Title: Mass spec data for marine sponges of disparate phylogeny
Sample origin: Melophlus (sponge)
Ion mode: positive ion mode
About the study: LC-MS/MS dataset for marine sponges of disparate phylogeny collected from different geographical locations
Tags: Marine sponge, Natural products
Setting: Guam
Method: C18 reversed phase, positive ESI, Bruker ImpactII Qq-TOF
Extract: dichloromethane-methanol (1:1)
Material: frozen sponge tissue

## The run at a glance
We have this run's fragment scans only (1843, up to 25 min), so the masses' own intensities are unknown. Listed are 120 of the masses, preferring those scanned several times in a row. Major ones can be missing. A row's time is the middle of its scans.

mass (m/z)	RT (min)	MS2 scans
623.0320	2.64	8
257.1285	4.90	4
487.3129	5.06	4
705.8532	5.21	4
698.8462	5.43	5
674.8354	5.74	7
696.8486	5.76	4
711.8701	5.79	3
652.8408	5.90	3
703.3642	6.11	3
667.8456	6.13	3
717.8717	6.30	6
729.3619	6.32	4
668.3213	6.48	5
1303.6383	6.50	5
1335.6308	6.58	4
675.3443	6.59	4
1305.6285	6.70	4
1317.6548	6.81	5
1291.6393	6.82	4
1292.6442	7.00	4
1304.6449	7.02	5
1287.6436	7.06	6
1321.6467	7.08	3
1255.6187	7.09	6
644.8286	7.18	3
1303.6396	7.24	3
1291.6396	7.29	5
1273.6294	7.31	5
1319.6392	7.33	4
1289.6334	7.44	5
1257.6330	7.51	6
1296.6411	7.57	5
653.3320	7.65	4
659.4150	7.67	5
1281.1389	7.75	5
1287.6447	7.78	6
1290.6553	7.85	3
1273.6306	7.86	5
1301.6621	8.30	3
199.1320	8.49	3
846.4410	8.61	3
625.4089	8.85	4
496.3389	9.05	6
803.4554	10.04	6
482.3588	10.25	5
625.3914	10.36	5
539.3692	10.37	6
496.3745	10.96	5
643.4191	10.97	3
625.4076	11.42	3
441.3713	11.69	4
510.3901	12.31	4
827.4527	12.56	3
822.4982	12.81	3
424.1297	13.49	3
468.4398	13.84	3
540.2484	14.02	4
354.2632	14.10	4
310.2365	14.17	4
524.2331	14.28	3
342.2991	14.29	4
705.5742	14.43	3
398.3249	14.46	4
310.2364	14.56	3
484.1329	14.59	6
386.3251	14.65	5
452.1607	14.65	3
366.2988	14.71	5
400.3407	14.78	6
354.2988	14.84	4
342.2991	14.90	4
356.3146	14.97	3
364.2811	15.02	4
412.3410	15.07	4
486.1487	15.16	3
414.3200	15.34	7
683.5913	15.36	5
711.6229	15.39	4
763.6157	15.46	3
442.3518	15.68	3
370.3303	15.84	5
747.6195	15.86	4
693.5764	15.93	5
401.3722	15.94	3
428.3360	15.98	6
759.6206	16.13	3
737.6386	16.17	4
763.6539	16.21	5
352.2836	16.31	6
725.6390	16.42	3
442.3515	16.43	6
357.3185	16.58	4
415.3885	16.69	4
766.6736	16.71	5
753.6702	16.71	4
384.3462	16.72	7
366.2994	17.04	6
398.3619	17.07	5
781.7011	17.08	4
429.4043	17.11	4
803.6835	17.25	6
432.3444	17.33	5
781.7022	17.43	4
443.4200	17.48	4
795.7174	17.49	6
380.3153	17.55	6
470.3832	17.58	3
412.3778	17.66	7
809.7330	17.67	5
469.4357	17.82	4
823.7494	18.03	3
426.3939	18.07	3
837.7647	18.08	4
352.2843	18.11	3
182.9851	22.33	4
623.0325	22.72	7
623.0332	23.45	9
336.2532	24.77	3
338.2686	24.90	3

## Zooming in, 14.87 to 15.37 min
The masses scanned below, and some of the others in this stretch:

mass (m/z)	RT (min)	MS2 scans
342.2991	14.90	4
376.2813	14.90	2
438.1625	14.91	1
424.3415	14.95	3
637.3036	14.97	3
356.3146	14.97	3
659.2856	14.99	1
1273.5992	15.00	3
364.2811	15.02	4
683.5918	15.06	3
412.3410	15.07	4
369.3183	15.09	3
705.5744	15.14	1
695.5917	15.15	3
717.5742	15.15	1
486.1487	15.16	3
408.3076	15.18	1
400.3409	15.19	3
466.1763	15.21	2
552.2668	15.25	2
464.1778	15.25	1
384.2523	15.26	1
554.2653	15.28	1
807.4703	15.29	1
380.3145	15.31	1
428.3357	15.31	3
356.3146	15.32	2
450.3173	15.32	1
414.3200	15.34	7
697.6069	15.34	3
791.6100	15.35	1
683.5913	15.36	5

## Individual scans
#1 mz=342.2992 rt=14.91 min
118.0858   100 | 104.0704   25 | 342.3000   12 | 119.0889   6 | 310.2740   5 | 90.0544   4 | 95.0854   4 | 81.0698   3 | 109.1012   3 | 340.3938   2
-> Ion C20H40NO3+, likely [M+H]+ of C20H39NO3; structure open.
Peaks: 342.3000 = precursor; 310.2740 = C19H36NO2+ loss of CH4O; 118.0858 = C5H12NO2+; 104.0704 = C4H10NO2+; 90.0544 = C3H8NO2+

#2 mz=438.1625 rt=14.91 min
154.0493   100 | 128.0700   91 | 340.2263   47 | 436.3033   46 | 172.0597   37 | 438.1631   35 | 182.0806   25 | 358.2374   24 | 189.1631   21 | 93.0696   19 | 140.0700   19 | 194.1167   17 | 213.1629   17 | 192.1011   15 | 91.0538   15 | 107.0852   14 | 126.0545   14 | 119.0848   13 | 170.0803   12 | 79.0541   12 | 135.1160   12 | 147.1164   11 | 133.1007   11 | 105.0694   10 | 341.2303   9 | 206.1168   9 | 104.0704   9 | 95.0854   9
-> Fragments with one fitting formula: 147.1164 C11H15+, 135.1160 C10H15+, 133.1007 C10H13+, 126.0545 C6H8NO2+, 119.0848 C9H11+, 107.0852 C8H11+, 105.0694 C8H9+, 104.0704 C4H10NO2+, 95.0854 C7H11+, 93.0696 C7H9+, 91.0538 C7H7+, 79.0541 C6H7+.

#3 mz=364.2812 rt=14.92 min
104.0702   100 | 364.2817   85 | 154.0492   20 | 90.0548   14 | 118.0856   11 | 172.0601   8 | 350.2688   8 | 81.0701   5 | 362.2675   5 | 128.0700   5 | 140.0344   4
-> Ion C20H39NNaO3+, likely [M+Na]+ of C20H39NO3; structure open. Another ion of the same compound would help confirm this.
Peaks: 364.2817 = precursor; 128.0700 = C6H10NO2+; 118.0856 = C5H12NO2+; 104.0702 = C4H10NO2+; 90.0548 = C3H8NO2+; 81.0701 = C6H9+

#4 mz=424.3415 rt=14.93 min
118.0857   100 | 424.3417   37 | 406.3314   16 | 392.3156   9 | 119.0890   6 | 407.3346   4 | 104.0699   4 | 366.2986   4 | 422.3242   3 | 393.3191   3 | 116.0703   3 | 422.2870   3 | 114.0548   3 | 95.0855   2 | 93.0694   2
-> The ion is C25H46NO4+.
Peaks: 424.3417 = precursor; 406.3314 = C25H44NO3+ loss of H2O; 392.3156 = C24H42NO3+ loss of CH4O; 118.0857 = C5H12NO2+; 104.0699 = C4H10NO2+

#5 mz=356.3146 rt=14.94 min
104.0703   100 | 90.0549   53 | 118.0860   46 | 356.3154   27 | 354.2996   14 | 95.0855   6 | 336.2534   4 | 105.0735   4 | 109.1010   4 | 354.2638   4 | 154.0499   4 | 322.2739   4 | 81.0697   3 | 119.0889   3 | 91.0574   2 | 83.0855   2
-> Ion C21H42NO3+, likely [M+H]+ of C21H41NO3; structure open.
Peaks: 356.3154 = precursor; 118.0860 = C5H12NO2+; 109.1010 = C8H13+; 104.0703 = C4H10NO2+; 95.0855 = C7H11+; 90.0549 = C3H8NO2+
Possible structures for C21H41NO3 [M+H]+ (probability): N-Stearoyl alanine, CCCCCCCCCCCCCCCCCC(=O)NC(C)C(=O)O 0.06; 2-[methyl(octadecanoyl)amino]acetic acid, CCCCCCCCCCCCCCCCCC(=O)N(C)CC(=O)O 0.04; not listed 0.90

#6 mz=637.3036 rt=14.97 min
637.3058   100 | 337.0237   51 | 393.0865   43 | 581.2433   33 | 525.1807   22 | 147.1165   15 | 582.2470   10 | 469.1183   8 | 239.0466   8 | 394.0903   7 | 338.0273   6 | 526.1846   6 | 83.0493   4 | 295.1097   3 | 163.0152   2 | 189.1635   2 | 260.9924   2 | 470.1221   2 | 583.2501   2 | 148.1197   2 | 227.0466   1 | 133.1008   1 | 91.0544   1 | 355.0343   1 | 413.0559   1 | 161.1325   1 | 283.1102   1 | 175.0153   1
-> Ion formula probably C33H51O8P2+.
Peaks: 637.3058 = precursor; 581.2433 = C29H43O8P2+ loss of C4H8; 525.1807 = C25H35O8P2+; 469.1183 = C21H27O8P2+; 393.0865 = C15H23O8P2+; 239.0466 = C11H12O4P+; 189.1635 = C14H21+; 163.0152 = C5H8O4P+; 147.1165 = C11H15+; 83.0493 = C5H7O+
Possible structures for C33H50O8P2 [M+H]+ (probability): CC(C)(C)c1ccc(OP2(=O)OCC3(CO2)COP(=O)(Oc2ccc(C(C)(C)C)cc2C(C)(C)C)OC3)c(C(C)(C)C)c1 0.47; not listed 0.53

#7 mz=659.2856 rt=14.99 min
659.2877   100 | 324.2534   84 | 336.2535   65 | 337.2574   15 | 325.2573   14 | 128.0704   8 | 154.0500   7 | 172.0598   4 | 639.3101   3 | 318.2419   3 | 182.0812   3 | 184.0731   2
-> Ion C33H50NaO8P2+, likely [M+Na]+ of C33H50O8P2; structure open. Another ion of the same compound would help confirm this.

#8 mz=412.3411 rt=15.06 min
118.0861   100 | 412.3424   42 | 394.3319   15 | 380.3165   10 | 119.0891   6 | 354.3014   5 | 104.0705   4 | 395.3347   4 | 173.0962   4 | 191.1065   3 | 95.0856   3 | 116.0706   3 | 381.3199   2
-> The ion is C24H46NO4+. Class: Carboxylic acids and derivatives.
Peaks: 412.3424 = precursor; 394.3319 = C24H44NO3+ loss of H2O; 380.3165 = C23H42NO3+ loss of CH4O; 118.0861 = C5H12NO2+; 104.0705 = C4H10NO2+

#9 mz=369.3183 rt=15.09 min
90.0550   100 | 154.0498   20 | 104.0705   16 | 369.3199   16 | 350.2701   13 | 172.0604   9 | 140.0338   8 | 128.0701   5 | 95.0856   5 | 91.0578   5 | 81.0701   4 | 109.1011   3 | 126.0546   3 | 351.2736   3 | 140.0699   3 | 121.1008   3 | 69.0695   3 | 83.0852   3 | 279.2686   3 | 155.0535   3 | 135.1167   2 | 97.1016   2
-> Fragments with one fitting formula: 154.0498 C7H8NO3+, 140.0338 C6H6NO3+, 104.0705 C4H10NO2+, 90.0550 C3H8NO2+.

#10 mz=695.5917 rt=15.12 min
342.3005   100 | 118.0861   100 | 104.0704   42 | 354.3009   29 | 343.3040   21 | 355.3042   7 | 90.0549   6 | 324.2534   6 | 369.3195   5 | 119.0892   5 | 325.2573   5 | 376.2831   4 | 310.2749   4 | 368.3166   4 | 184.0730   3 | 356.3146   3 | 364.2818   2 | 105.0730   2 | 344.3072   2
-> Fragments with one fitting formula: 118.0861 C5H12NO2+, 104.0704 C4H10NO2+, 90.0549 C3H8NO2+.

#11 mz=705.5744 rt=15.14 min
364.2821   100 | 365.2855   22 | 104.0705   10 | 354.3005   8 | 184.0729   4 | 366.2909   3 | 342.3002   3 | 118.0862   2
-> Ion formula probably C40H78N2NaO6+.
Peaks: 354.3005 = C21H40NO3+; 104.0705 = C4H10NO2+

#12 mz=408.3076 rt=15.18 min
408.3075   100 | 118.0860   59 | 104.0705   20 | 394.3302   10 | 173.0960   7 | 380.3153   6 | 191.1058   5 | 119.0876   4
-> Candidate ion formulas, none certain: C24H42NO4+ 0.38. Fragments with one fitting formula: 118.0860 C5H12NO2+, 104.0705 C4H10NO2+.

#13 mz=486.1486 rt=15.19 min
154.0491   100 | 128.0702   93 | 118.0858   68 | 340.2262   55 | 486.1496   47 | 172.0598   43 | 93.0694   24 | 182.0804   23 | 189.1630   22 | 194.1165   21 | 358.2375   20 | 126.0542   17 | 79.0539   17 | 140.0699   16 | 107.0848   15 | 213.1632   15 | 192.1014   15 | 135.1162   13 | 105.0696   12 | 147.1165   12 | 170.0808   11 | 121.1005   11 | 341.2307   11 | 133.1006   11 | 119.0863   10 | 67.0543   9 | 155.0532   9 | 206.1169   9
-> Candidate ion formulas, none certain: C23H24N3O9+ 0.56. If right, neutral C23H23N3O9, [M+H]+. If C23H24N3O9+: assigned ions: 206.1169 C12H16NO2+, 194.1165 C11H16NO2+, 192.1014 C11H14NO2+, 182.0804 C9H12NO3+, 172.0598 C7H10NO4+, 170.0808 C8H12NO3+, 154.0491 C7H8NO3+, 147.1165 C11H15+, 140.0699 C7H10NO2+, 135.1162 C10H15+, 133.1006 C10H13+, 128.0702 C6H10NO2+, 126.0542 C6H8NO2+, 121.1005 C9H13+, 118.0858 C5H12NO2+, 107.0848 C8H11+, 105.0696 C8H9+, 93.0694 C7H9+, 79.0539 C6H7+, 67.0543 C5H7+.

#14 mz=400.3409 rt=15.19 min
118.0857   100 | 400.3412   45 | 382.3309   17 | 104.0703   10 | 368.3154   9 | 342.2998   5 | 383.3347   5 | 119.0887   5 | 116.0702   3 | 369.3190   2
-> The ion is C23H46NO4+.
Peaks: 400.3412 = precursor; 382.3309 = C23H44NO3+ loss of H2O; 368.3154 = C22H42NO3+ loss of CH4O; 342.2998 = C20H40NO3+ loss of C3H6O; 118.0857 = C5H12NO2+; 104.0703 = C4H10NO2+

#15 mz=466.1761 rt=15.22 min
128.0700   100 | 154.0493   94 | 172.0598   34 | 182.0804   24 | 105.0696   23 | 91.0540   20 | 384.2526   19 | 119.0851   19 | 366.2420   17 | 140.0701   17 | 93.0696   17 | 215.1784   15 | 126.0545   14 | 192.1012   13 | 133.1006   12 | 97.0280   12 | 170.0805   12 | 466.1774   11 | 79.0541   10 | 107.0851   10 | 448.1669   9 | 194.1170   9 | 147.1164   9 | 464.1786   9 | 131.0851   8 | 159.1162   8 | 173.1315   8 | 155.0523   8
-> Candidate ion formulas, none certain: C25H25FN3O5+ 0.22; C28H24N3O4+ 0.09. Fragments with one fitting formula: 173.1315 C13H17+, 159.1162 C12H15+, 147.1164 C11H15+, 133.1006 C10H13+, 131.0851 C10H11+, 126.0545 C6H8NO2+, 119.0851 C9H11+, 107.0851 C8H11+, 105.0696 C8H9+, 97.0280 C5H5O2+, 93.0696 C7H9+, 91.0540 C7H7+, 79.0541 C6H7+.

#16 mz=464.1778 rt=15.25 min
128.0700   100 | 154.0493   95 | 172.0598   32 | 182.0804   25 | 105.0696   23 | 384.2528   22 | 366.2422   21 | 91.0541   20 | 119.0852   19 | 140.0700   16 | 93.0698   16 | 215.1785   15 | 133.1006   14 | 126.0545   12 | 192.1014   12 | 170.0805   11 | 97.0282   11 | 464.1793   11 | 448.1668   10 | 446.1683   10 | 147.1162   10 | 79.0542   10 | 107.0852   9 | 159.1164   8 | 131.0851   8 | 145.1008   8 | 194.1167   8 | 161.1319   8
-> Candidate ion formulas, none certain: C23H25F3N3O4+ 0.23; C23H27N3NaO6+ 0.10. Fragments with one fitting formula: 161.1319 C12H17+, 159.1164 C12H15+, 147.1162 C11H15+, 145.1008 C11H13+, 133.1006 C10H13+, 131.0851 C10H11+, 126.0545 C6H8NO2+, 119.0852 C9H11+, 107.0852 C8H11+, 105.0696 C8H9+, 97.0282 C5H5O2+, 93.0698 C7H9+, 91.0541 C7H7+, 79.0542 C6H7+.

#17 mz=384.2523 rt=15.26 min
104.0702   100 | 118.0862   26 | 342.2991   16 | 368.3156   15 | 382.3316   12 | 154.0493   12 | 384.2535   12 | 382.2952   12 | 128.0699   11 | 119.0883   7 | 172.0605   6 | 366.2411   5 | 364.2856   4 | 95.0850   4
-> Candidate ion formulas, none certain: C24H34NO3+ 0.90. If right, neutral C24H33NO3, [M+H]+. If C24H34NO3+: fragment formulas: 366.2411 C24H32NO2+, 154.0493 C7H8NO3+, 128.0699 C6H10NO2+, 118.0862 C5H12NO2+, 104.0702 C4H10NO2+.

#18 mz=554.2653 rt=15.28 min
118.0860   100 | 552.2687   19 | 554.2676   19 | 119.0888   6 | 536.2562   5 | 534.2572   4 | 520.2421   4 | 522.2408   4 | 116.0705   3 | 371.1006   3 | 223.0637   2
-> Candidate ion formulas, none certain: C30H37FN3O6+ 0.10. Fragments with one fitting formula: 118.0860 C5H12NO2+.

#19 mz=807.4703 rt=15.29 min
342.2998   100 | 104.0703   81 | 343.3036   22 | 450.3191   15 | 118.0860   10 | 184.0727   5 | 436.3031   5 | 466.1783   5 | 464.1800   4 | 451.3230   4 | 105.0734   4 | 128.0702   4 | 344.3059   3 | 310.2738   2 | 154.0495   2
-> Fragments with one fitting formula: 118.0860 C5H12NO2+, 104.0703 C4H10NO2+.

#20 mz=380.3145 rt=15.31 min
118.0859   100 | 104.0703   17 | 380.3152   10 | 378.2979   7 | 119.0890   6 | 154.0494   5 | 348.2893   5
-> Ion C23H42NO3+, likely [M+H]+ of C23H41NO3; structure open.
Peaks: 380.3152 = precursor; 348.2893 = C22H38NO2+ loss of CH4O; 154.0494 = C7H8NO3+; 118.0859 = C5H12NO2+; 104.0703 = C4H10NO2+

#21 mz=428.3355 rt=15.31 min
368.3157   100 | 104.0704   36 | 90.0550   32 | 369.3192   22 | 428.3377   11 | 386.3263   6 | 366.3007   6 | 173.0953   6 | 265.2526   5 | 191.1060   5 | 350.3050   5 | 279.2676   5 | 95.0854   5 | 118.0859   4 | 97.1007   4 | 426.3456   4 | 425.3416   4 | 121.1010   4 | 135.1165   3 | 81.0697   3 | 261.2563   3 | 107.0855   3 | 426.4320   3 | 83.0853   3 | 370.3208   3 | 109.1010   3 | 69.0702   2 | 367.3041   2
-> The ion is C24H46NO5+.
Peaks: 428.3377 = precursor; 386.3263 = C22H44NO4+ loss of C2H2O; 368.3157 = C22H42NO3+ loss of C2H4O2; 366.3007 = C22H40NO3+ loss of C2H6O2; 350.3050 = C22H40NO2+ loss of C2H6O3; 279.2676 = C19H35O+; 265.2526 = C18H33O+; 191.1060 = C12H15O2+; 173.0953 = C12H13O+; 118.0859 = C5H12NO2+; 104.0704 = C4H10NO2+; 95.0854 = C7H11+; 90.0550 = C3H8NO2+

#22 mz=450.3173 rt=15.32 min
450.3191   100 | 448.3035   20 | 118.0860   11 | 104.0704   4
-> Ion formula probably C24H45NNaO5+. Another ion of the same compound would help confirm this.

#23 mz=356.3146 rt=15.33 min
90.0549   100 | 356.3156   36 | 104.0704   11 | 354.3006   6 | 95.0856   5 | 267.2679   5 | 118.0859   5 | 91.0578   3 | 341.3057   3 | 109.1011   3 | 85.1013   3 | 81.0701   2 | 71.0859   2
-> The ion is C21H42NO3+. Class: Carboxylic acids and derivatives.
Peaks: 356.3156 = precursor; 267.2679 = C18H35O+ loss of C3H7NO2; 118.0859 = C5H12NO2+; 104.0704 = C4H10NO2+; 95.0856 = C7H11+; 90.0549 = C3H8NO2+

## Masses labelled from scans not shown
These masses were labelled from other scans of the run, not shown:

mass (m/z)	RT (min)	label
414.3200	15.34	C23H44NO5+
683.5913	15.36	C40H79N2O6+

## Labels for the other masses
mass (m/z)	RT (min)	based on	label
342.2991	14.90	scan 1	probably C20H39NO3 [M+H]+
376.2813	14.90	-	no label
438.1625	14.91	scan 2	no label
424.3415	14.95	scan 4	C25H46NO4+
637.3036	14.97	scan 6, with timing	probably [M+H]+ of the molecule that gives 659.2856 (C33H50O8P2)
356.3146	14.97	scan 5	probably C21H41NO3 [M+H]+
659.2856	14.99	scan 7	probably C33H50O8P2 [M+Na]+
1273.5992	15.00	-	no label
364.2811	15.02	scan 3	probably C20H39NO3 [M+Na]+
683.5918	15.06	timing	probably [2M+H]+ of the molecule that gives 364.2811 (C20H39NO3)
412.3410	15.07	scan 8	C24H46NO4+
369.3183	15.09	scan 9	no label
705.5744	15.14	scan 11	tentatively C40H78N2NaO6+
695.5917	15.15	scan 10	no label
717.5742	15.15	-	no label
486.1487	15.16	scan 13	no label
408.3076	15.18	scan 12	no label
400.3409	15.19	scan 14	C23H46NO4+
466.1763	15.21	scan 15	no label
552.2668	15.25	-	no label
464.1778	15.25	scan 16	no label
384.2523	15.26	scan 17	no label
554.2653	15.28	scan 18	no label
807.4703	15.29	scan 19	no label
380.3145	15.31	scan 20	probably C23H41NO3 [M+H]+
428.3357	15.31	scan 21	C24H46NO5+
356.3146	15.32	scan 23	C21H42NO3+
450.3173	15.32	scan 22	tentatively C24H45NNaO5+
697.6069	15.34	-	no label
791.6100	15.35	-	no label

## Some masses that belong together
- At 14.99 min, 2 masses probably come from one molecule, C33H50O8P2: 659.2856 [M+Na]+ and 637.3036 [M+H]+.
- At 15.02 min, 2 masses probably come from one molecule, C20H39NO3: 364.2811 [M+Na]+ and 683.5918 [2M+H]+.